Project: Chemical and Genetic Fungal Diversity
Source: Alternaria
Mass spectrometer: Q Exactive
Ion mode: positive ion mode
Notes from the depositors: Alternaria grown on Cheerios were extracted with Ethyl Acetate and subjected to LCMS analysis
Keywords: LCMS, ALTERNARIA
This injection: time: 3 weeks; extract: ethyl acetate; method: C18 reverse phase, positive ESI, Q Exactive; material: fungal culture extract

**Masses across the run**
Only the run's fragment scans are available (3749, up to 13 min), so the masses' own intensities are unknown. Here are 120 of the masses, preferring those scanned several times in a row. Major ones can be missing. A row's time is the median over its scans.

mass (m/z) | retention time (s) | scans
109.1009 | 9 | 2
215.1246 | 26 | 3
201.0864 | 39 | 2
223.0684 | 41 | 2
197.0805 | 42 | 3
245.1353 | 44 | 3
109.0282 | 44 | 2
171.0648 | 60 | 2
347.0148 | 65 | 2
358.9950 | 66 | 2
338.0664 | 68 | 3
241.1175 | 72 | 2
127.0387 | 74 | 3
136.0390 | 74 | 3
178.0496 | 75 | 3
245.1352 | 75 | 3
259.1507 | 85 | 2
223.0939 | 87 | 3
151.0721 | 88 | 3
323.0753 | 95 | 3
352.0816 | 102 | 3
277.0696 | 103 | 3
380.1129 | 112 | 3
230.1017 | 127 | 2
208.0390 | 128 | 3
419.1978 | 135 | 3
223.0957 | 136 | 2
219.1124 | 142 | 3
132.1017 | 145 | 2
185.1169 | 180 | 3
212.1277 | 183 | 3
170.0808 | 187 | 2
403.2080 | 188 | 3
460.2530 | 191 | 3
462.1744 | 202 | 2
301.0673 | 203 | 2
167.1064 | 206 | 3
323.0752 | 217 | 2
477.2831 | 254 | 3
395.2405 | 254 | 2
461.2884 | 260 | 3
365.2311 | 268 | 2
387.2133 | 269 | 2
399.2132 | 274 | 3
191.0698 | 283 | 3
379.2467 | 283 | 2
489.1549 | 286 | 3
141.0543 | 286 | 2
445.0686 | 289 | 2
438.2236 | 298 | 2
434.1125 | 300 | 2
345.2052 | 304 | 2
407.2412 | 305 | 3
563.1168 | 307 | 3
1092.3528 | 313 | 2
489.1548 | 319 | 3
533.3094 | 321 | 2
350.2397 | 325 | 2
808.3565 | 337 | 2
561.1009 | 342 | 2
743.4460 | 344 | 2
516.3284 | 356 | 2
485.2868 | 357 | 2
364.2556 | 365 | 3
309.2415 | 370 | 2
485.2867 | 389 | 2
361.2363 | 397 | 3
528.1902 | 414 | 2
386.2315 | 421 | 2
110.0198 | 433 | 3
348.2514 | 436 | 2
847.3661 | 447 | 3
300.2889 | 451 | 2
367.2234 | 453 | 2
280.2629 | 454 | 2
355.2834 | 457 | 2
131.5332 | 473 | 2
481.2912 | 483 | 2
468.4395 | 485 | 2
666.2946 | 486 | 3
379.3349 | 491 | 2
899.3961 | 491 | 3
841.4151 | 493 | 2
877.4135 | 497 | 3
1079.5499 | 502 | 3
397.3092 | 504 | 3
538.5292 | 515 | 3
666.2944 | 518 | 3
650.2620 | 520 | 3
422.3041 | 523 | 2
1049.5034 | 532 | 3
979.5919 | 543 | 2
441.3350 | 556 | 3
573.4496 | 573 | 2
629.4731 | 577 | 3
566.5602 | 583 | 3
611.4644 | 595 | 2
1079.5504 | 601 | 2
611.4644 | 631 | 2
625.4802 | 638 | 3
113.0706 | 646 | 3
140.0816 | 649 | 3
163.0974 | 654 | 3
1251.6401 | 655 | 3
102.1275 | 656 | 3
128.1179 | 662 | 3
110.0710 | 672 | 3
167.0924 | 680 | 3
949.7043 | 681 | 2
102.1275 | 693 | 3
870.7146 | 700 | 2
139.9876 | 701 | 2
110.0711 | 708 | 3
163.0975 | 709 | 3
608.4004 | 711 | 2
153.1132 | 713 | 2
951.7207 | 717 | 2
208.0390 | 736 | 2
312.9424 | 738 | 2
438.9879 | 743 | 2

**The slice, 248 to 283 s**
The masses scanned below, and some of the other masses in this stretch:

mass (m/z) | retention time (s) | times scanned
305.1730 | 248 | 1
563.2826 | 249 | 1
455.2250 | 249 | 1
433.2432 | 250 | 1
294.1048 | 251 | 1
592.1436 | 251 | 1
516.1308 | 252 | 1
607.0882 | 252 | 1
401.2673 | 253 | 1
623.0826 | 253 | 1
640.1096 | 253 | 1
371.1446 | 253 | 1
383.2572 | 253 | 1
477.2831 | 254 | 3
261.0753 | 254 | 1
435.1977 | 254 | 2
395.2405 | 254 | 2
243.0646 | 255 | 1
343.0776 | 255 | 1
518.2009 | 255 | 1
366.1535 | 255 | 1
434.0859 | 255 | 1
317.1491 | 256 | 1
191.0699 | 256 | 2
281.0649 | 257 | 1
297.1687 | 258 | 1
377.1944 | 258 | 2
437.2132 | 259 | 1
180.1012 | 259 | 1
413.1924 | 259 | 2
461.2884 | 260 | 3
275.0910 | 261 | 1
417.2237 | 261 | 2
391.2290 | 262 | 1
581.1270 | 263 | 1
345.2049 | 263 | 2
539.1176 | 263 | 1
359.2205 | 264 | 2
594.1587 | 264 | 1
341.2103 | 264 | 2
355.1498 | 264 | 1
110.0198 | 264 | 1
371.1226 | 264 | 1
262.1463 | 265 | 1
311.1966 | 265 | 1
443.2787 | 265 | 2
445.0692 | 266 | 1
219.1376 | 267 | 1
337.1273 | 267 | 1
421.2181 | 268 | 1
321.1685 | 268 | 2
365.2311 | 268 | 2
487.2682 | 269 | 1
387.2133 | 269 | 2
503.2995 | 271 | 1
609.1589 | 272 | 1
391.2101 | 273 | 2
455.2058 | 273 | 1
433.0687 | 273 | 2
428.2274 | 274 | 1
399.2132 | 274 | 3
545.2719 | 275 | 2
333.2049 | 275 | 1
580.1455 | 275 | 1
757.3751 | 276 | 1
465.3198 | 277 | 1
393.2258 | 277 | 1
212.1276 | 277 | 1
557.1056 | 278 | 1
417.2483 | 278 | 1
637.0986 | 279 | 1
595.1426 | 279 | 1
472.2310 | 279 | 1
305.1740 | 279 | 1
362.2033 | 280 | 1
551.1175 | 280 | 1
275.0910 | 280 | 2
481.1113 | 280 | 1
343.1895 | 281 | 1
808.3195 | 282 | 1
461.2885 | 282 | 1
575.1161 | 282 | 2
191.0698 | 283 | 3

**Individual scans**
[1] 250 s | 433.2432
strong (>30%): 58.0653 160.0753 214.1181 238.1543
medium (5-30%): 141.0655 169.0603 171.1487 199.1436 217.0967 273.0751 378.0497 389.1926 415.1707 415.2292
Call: Tentatively CC(C)CC1NC(=O)C(C)N(C)C(=O)CNC(=O)C(C(O)c2ccccc2)N(C)C1=O or a related isomer (C22H32N4O5, [M+H]+). Confidence 0.64. Class: Carboxylic acids and derivatives.
Annotated peaks:
389.1926: C20H27N3O5+•
273.0751: C15H13O5+
238.1543: C12H20N3O2+
217.0967: C12H13N2O2+
214.1181: C9H16N3O3+
199.1436: C10H19N2O2+
171.1487: C9H19N2O+
169.0603: C7H9N2O3+
160.0753: C10H10NO+
141.0655: C6H9N2O2+
58.0653: C3H8N+

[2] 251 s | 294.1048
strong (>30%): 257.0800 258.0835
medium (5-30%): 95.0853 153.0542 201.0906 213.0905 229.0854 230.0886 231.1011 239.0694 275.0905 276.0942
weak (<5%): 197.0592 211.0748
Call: Likely formula C15H16O6 ([M+H]+, ion C15H17O6+). The selected precursor is its M+1 isotope peak. Confidence 0.73.

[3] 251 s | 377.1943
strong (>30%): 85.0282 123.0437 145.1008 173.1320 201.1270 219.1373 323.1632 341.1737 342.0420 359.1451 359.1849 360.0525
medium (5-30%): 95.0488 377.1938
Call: Likely formula C21H28O6 ([M+H]+, ion C21H29O6+). Confidence 0.88.
Annotated peaks:
377.1938: C21H29O6+ (precursor)
359.1849: C21H27O5+
341.1737: C21H25O4+
323.1632: C21H23O3+
219.1373: C14H19O2+
201.1270: C14H17O+
173.1320: C13H17+
145.1008: C11H13+
123.0437: C7H7O2+
95.0488: C6H7O+
85.0282: C4H5O2+

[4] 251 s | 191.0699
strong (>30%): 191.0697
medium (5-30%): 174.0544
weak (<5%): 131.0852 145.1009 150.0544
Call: The ion is C11H11O3+. A better scan would help confirm this.

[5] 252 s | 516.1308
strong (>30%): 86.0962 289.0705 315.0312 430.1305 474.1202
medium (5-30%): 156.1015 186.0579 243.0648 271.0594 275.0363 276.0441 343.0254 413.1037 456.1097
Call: Precursor loses C2H2O to 474.1202, C2H4O2 to 456.1097, C3H2O3 to 430.1305. Candidate ion formulas, none certain: C25H26NO9S+ 0.76. If C25H26NO9S+: fragment formulas: 474.1202 C23H24NO8S+, 456.1097 C23H22NO7S+, 430.1305 C22H24NO6S+, 413.1037 C22H21O6S+, 343.0254 C17H11O6S+, 315.0312 C16H11O5S+, 289.0705 C15H13O6+, 275.0363 C14H11O4S+, 271.0594 C15H11O5+, 243.0648 C14H11O4+, 186.0579 C8H12NO2S+, 156.1015 C8H14NO2+, 86.0962 C5H12N+. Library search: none.

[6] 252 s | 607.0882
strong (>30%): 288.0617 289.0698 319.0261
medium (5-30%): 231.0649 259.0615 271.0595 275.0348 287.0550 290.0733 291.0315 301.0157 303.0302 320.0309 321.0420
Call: Likely formula C30H22O12S ([M+H]+, ion C30H23O12S+). Confidence 0.81.
Annotated peaks:
321.0420: C15H13O6S+
319.0261: C15H11O6S+
301.0157: C15H9O5S+
291.0315: C14H11O5S+
289.0698: C15H13O6+
288.0617: C15H12O6+•
287.0550: C15H11O6+
271.0595: C15H11O5+
231.0649: C13H11O4+

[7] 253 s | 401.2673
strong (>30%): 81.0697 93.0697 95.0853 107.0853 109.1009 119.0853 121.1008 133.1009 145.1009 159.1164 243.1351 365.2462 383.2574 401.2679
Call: The ion is C25H37O4+. Confidence 1.00.
Annotated peaks:
401.2679: C25H37O4+ (precursor)
383.2574: C25H35O3+
365.2462: C25H33O2+
159.1164: C12H15+
145.1009: C11H13+
133.1009: C10H13+
119.0853: C9H11+
109.1009: C8H13+
107.0853: C8H11+
95.0853: C7H11+
93.0697: C7H9+
81.0697: C6H9+

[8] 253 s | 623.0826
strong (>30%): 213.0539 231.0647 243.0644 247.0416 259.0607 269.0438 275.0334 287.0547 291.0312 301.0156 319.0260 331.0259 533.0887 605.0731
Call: Precursor loses H2O to 605.0731. Candidate ion formulas, none certain: C22H27N2O15S2+ 0.39. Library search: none.

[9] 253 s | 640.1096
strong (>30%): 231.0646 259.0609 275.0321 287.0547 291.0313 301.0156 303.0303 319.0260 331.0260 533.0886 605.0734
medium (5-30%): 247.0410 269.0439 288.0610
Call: Precursor loses H2O + NH3 to 605.0734. Candidate ion formulas, none certain: C22H30N3O15S2+ 0.13. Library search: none.

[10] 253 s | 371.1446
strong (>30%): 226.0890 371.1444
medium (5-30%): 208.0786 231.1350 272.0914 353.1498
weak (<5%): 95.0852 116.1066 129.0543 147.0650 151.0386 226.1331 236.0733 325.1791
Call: The ion is C19H24NaO6+. A better scan would help confirm this.

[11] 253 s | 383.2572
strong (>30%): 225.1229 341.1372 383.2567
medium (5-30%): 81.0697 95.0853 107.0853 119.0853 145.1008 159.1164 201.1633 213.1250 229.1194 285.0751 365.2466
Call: Best ion formula, uncertain: C25H35O3+. A better scan would help confirm this.

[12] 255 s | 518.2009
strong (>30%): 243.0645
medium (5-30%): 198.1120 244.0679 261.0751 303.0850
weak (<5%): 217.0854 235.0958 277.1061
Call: Best ion formula, uncertain: C26H32NO10+. This ion alone may not settle the call. Confidence 0.51.
Annotated peaks:
303.0850: C16H15O6+
261.0751: C14H13O5+
243.0645: C14H11O4+
217.0854: C13H13O3+
198.1120: C10H16NO3+

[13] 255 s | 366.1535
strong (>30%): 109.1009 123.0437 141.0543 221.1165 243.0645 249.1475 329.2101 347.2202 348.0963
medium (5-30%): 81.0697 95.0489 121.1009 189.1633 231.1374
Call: Best ion formula, uncertain: C18H24NO7+. Confidence 0.63.
Annotated peaks:
249.1475: C15H21O3+
231.1374: C15H19O2+
221.1165: C13H17O3+
189.1633: C14H21+
141.0543: C7H9O3+
123.0437: C7H7O2+
109.1009: C8H13+
95.0489: C6H7O+
81.0697: C6H9+

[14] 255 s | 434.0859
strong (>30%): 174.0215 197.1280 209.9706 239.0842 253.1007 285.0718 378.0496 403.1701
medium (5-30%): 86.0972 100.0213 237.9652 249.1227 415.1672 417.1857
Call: Formula: undetermined. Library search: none.

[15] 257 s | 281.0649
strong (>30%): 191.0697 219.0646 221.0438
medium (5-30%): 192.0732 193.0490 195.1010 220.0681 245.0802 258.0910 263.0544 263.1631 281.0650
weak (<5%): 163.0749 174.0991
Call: Likely formula C13H12O7 ([M+H]+, ion C13H13O7+). Confidence 0.94.
Annotated peaks:
281.0650: C13H13O7+ (precursor)
263.0544: C13H11O6+
221.0438: C11H9O5+
219.0646: C12H11O4+
193.0490: C10H9O4+
191.0697: C11H11O3+
163.0749: C10H11O2+

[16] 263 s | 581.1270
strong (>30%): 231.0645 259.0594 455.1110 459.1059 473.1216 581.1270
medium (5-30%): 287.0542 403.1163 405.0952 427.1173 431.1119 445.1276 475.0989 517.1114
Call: Likely formula C29H24O13 ([M+H]+, ion C29H25O13+). Confidence 0.91.
Annotated peaks:
581.1270: C29H25O13+ (precursor)
517.1114: C28H21O10+
473.1216: C27H21O8+
459.1059: C26H19O8+
455.1110: C27H19O7+
445.1276: C26H21O7+
431.1119: C25H19O7+
427.1173: C26H19O6+
405.0952: C23H17O7+
403.1163: C24H19O6+
287.0542: C15H11O6+
259.0594: C14H11O5+
231.0645: C13H11O4+

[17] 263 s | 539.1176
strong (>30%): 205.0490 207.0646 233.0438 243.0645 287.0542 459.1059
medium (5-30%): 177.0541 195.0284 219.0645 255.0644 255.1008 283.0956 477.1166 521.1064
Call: Precursor ion composition C27H23O12+; no structure assigned.
Annotated peaks:
521.1064: C27H21O11+
477.1166: C26H21O9+
459.1059: C26H19O8+
287.0542: C15H11O6+
283.0956: C17H15O4+
255.1008: C16H15O3+
255.0644: C15H11O4+
243.0645: C14H11O4+
233.0438: C12H9O5+
219.0645: C12H11O4+
207.0646: C11H11O4+
205.0490: C11H9O4+
195.0284: C9H7O5+
177.0541: C10H9O3+

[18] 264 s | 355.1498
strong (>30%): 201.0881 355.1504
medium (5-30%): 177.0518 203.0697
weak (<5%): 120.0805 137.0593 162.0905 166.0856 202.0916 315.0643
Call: Likely formula C19H24O5 ([M+Na]+, ion C19H24NaO5+). Confidence 0.91.
Annotated peaks:
355.1504: C19H24NaO5+ (precursor)
203.0697: C12H11O3+
201.0881: C11H14NaO2+
177.0518: C8H10NaO3+

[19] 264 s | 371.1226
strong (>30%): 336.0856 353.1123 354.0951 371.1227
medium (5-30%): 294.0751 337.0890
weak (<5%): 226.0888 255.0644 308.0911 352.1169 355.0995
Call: Elutes with scan 18, and the two masses fit one molecule, C19H24O5, as [M+Na]+ there and [M+K]+ here. Going by this scan only: The ion is C19H19N2O6+. Confidence 0.97.
Annotated peaks:
371.1227: C19H19N2O6+ (precursor)
353.1123: C19H17N2O5+
336.0856: C19H14NO5+
294.0751: C17H12NO4+

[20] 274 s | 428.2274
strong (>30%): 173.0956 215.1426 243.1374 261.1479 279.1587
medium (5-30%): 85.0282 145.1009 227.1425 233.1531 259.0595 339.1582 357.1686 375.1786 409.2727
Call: Likely formula C21H30O8 ([M+NH4]+, ion C21H34NO8+). Confidence 0.97.
Annotated peaks:
375.1786: C21H27O6+
357.1686: C21H25O5+
339.1582: C21H23O4+
279.1587: C16H23O4+
261.1479: C16H21O3+
233.1531: C15H21O2+
227.1425: C16H19O+
215.1426: C15H19O+
173.0956: C12H13O+
145.1009: C11H13+
85.0282: C4H5O2+

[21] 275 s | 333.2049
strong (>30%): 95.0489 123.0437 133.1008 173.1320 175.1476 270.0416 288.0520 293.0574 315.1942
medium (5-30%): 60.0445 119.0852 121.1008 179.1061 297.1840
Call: Likely formula C20H28O4 ([M+H]+, ion C20H29O4+). Confidence 0.90.
Annotated peaks:
315.1942: C20H27O3+
297.1840: C20H25O2+
179.1061: C11H15O2+
175.1476: C13H19+
173.1320: C13H17+
133.1008: C10H13+
123.0437: C7H7O2+
119.0852: C9H11+
95.0489: C6H7O+

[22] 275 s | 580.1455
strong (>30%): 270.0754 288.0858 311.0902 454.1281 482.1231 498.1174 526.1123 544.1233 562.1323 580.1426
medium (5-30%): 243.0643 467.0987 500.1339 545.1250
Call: Likely formula C29H25NO12 ([M+H]+, ion C29H26NO12+). Confidence 0.99.
Annotated peaks:
580.1426: C29H26NO12+ (precursor)
562.1323: C29H24NO11+
544.1233: C29H22NO10+
526.1123: C29H20NO9+
500.1339: C28H22NO8+
498.1174: C28H20NO8+
482.1231: C28H20NO7+
467.0987: C27H17NO7+•
454.1281: C27H20NO6+
311.0902: C18H15O5+
288.0858: C15H14NO5+
270.0754: C15H12NO4+
243.0643: C14H11O4+

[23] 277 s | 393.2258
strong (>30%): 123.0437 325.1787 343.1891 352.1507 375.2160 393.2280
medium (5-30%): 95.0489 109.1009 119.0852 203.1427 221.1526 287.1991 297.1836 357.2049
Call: The ion is C22H33O6+. Confidence 1.00. Class: Prenol lipids.
Annotated peaks:
393.2280: C22H33O6+ (precursor)
375.2160: C22H31O5+
357.2049: C22H29O4+
343.1891: C21H27O4+
325.1787: C21H25O3+
297.1836: C20H25O2+
287.1991: C19H27O2+
221.1526: C14H21O2+
203.1427: C14H19O+
123.0437: C7H7O2+
119.0852: C9H11+
109.1009: C8H13+
95.0489: C6H7O+

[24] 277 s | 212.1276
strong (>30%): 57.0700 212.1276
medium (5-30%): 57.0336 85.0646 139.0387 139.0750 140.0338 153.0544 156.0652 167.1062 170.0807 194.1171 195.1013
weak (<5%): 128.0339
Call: Likely formula C11H17NO3 ([M+H]+, ion C11H18NO3+). Confidence 0.87.
Annotated peaks:
212.1276: C11H18NO3+ (precursor)
195.1013: C11H15O3+
194.1171: C11H16NO2+
170.0807: C8H12NO3+
167.1062: C10H15O2+
156.0652: C7H10NO3+
153.0544: C8H9O3+
140.0338: C6H6NO3+
139.0750: C8H11O2+
139.0387: C7H7O3+
128.0339: C5H6NO3+
85.0646: C5H9O+
57.0700: C4H9+
57.0336: C3H5O+

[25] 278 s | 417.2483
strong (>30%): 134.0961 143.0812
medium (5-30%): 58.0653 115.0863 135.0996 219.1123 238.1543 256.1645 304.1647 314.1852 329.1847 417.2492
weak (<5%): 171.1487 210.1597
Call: Likely formula C22H32N4O4 ([M+H]+, ion C22H33N4O4+). Confidence 1.00. Class: Carboxylic acids and derivatives.
Possible structures for C22H32N4O4 [M+H]+ (probability):
CC(C)CC1N=C(O)C(C)N(C)C(=O)CN=C(O)C(Cc2ccccc2)N(C)C1=O: 0.14
CC(C)CC1NC(=O)C(Cc2ccccc2)N(C)C(=O)CNC(=O)C(C)N(C)C1=O (in silico): 0.03
none of these: 0.83
Annotated peaks:
417.2492: C22H33N4O4+ (precursor)
329.1847: C19H25N2O3+
314.1852: C18H24N3O2+
304.1647: C16H22N3O3+
256.1645: C12H22N3O3+
238.1543: C12H20N3O2+
219.1123: C12H15N2O2+
210.1597: C11H20N3O+
171.1487: C9H19N2O+
143.0812: C6H11N2O2+
134.0961: C9H12N+
115.0863: C5H11N2O+
58.0653: C3H8N+

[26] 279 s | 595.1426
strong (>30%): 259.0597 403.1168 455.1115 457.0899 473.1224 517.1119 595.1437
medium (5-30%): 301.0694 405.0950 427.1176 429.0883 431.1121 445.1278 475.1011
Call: Likely formula C30H26O13 ([M+H]+, ion C30H27O13+). Confidence 0.84.
Annotated peaks:
595.1437: C30H27O13+ (precursor)
517.1119: C28H21O10+
475.1011: C26H19O9+
473.1224: C27H21O8+
457.0899: C26H17O8+
455.1115: C27H19O7+
445.1278: C26H21O7+
431.1121: C25H19O7+
427.1176: C26H19O6+
405.0950: C23H17O7+
403.1168: C24H19O6+
301.0694: C16H13O6+
259.0597: C14H11O5+

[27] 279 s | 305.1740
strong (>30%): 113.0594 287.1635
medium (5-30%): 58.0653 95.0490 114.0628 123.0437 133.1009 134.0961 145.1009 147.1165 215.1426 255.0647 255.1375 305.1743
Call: The ion is C18H25O4+. Confidence 0.95.
Annotated peaks:
305.1743: C18H25O4+ (precursor)
287.1635: C18H23O3+
255.1375: C17H19O2+
215.1426: C15H19O+
147.1165: C11H15+
145.1009: C11H13+
133.1009: C10H13+
123.0437: C7H7O2+
113.0594: C6H9O2+
95.0490: C6H7O+

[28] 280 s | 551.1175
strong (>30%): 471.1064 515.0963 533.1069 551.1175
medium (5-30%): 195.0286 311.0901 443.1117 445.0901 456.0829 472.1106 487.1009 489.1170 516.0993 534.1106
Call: Likely formula C28H22O12 ([M+H]+, ion C28H23O12+). Confidence 0.91.
Annotated peaks:
551.1175: C28H23O12+ (precursor)
533.1069: C28H21O11+
515.0963: C28H19O10+
489.1170: C27H21O9+
487.1009: C27H19O9+
471.1064: C27H19O8+
456.0829: C26H16O8+•
445.0901: C25H17O8+
443.1117: C26H19O7+
311.0901: C18H15O5+
195.0286: C9H7O5+

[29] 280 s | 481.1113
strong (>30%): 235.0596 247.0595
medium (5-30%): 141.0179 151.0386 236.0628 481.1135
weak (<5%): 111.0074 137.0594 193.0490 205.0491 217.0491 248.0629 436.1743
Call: Likely formula C25H20O10 ([M+H]+, ion C25H21O10+). Confidence 0.98.
Annotated peaks:
481.1135: C25H21O10+ (precursor)
247.0595: C13H11O5+
235.0596: C12H11O5+
205.0491: C11H9O4+
151.0386: C8H7O3+
141.0179: C6H5O4+

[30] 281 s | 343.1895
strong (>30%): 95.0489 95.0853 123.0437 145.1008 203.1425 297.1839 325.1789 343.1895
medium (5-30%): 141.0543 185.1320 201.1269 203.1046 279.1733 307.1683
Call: The ion is C21H27O4+. Confidence 1.00. Class: Prenol lipids.
Annotated peaks:
343.1895: C21H27O4+ (precursor)
325.1789: C21H25O3+
307.1683: C21H23O2+
297.1839: C20H25O2+
279.1733: C20H23O+
203.1425: C14H19O+
201.1269: C14H17O+
185.1320: C14H17+
145.1008: C11H13+
141.0543: C7H9O3+
123.0437: C7H7O2+
95.0853: C7H11+
95.0489: C6H7O+

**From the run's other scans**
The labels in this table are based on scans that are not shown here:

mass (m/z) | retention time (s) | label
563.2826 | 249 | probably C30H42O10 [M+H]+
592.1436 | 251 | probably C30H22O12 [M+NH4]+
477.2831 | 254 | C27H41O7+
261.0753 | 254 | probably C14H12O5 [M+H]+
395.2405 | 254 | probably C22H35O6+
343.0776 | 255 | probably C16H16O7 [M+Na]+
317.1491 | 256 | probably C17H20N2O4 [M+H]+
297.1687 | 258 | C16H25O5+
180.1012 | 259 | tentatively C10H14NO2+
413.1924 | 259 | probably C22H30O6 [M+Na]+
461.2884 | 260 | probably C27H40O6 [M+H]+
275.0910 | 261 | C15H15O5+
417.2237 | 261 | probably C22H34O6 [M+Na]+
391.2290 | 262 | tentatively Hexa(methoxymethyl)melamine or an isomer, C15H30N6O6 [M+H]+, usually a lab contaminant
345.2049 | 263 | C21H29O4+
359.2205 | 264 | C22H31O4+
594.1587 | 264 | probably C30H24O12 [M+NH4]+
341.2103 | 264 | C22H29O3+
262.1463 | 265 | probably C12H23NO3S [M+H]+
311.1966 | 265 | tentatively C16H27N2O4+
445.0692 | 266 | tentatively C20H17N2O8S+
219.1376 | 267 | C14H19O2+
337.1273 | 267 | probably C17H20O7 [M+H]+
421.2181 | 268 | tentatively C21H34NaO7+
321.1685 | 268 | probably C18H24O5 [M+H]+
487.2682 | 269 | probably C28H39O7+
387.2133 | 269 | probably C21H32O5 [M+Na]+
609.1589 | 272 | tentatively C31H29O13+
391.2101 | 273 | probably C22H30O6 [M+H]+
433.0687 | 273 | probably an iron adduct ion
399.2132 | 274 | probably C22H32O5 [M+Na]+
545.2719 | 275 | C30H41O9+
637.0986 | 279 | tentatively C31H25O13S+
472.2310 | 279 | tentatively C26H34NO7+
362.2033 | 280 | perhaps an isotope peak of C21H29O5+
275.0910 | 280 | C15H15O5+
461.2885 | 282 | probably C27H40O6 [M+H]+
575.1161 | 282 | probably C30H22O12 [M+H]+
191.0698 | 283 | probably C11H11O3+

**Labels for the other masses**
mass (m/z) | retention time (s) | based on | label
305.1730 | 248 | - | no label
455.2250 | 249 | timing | probably [M+Na]+ of the molecule that gives 433.2432 (C22H32N4O5)
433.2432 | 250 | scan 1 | tentatively CC(C)CC1NC(=O)C(C)N(C)C(=O)CNC(=O)C(C(O)c2ccccc2)N(C)C1=O or an isomer, C22H32N4O5 [M+H]+
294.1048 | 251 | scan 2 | perhaps an isotope peak of C15H17O6+
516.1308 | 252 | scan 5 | no label
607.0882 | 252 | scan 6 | probably C30H22O12S [M+H]+
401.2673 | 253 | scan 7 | C25H37O4+
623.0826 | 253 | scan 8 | no label
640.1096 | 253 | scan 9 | no label
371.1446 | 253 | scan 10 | probably C19H24NaO6+
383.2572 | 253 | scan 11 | tentatively C25H35O3+
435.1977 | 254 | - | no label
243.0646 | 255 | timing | probably [M+H-H2O]+ of the molecule that gives 261.0753 (C14H12O5)
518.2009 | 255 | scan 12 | tentatively C26H32NO10+
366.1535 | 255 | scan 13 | tentatively C18H24NO7+
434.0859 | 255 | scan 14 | no label
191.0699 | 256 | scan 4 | probably C11H11O3+
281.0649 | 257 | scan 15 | probably C13H12O7 [M+H]+
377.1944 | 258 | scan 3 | probably C21H28O6 [M+H]+
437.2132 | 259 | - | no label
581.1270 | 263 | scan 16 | probably C29H24O13 [M+H]+
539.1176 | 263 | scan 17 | C27H23O12+
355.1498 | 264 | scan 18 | probably C19H24O5 [M+Na]+
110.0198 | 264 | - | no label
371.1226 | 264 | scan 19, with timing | C19H19N2O6+, though it may just be [M+K]+ of the molecule that gives 355.1498 (C19H24O5)
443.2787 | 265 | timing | probably [M+H-H2O]+ of the molecule that gives 461.2884 (C27H40O6)
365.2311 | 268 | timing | probably [M+H]+ of the molecule that gives 387.2133 (C21H32O5)
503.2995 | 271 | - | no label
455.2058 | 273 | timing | probably [M+K]+ of the molecule that gives 417.2483 (C22H32N4O4)
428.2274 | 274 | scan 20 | probably C21H30O8 [M+NH4]+
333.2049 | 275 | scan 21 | probably C20H28O4 [M+H]+
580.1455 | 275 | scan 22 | probably C29H25NO12 [M+H]+
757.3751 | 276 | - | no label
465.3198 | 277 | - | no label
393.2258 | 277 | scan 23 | C22H33O6+
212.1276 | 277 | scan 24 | probably C11H17NO3 [M+H]+
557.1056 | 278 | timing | probably [M+H-H2O]+ of the molecule that gives 575.1161 (C30H22O12)
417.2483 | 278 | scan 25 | probably C22H32N4O4 [M+H]+
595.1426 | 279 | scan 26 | probably C30H26O13 [M+H]+
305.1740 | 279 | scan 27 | C18H25O4+
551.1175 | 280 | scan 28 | probably C28H22O12 [M+H]+
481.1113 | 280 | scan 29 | probably C25H20O10 [M+H]+
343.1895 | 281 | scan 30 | C21H27O4+
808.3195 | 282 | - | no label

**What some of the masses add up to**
- At 250 s, 2 masses probably come from one molecule, tentatively CC(C)CC1NC(=O)C(C)N(C)C(=O)CNC(=O)C(C(O)c2ccccc2)N(C)C1=O or an isomer (C22H32N4O5): 433.2432 [M+H]+ and 455.2250 [M+Na]+.
- At 254 s, 2 masses probably come from one molecule, C14H12O5: 261.0753 [M+H]+ and 243.0646 [M+H-H2O]+.
- At 260 s, 2 masses probably come from one molecule, C27H40O6: 461.2884 [M+H]+ and 443.2787 [M+H-H2O]+.
- At 269 s, 2 masses probably come from one molecule, C21H32O5: 387.2133 [M+Na]+ and 365.2311 [M+H]+.
- At 278 s, 2 masses probably come from one molecule, C22H32N4O4: 417.2483 [M+H]+ and 455.2058 [M+K]+.
- At 282 s, 2 masses probably come from one molecule, C30H22O12: 575.1161 [M+H]+ and 557.1056 [M+H-H2O]+.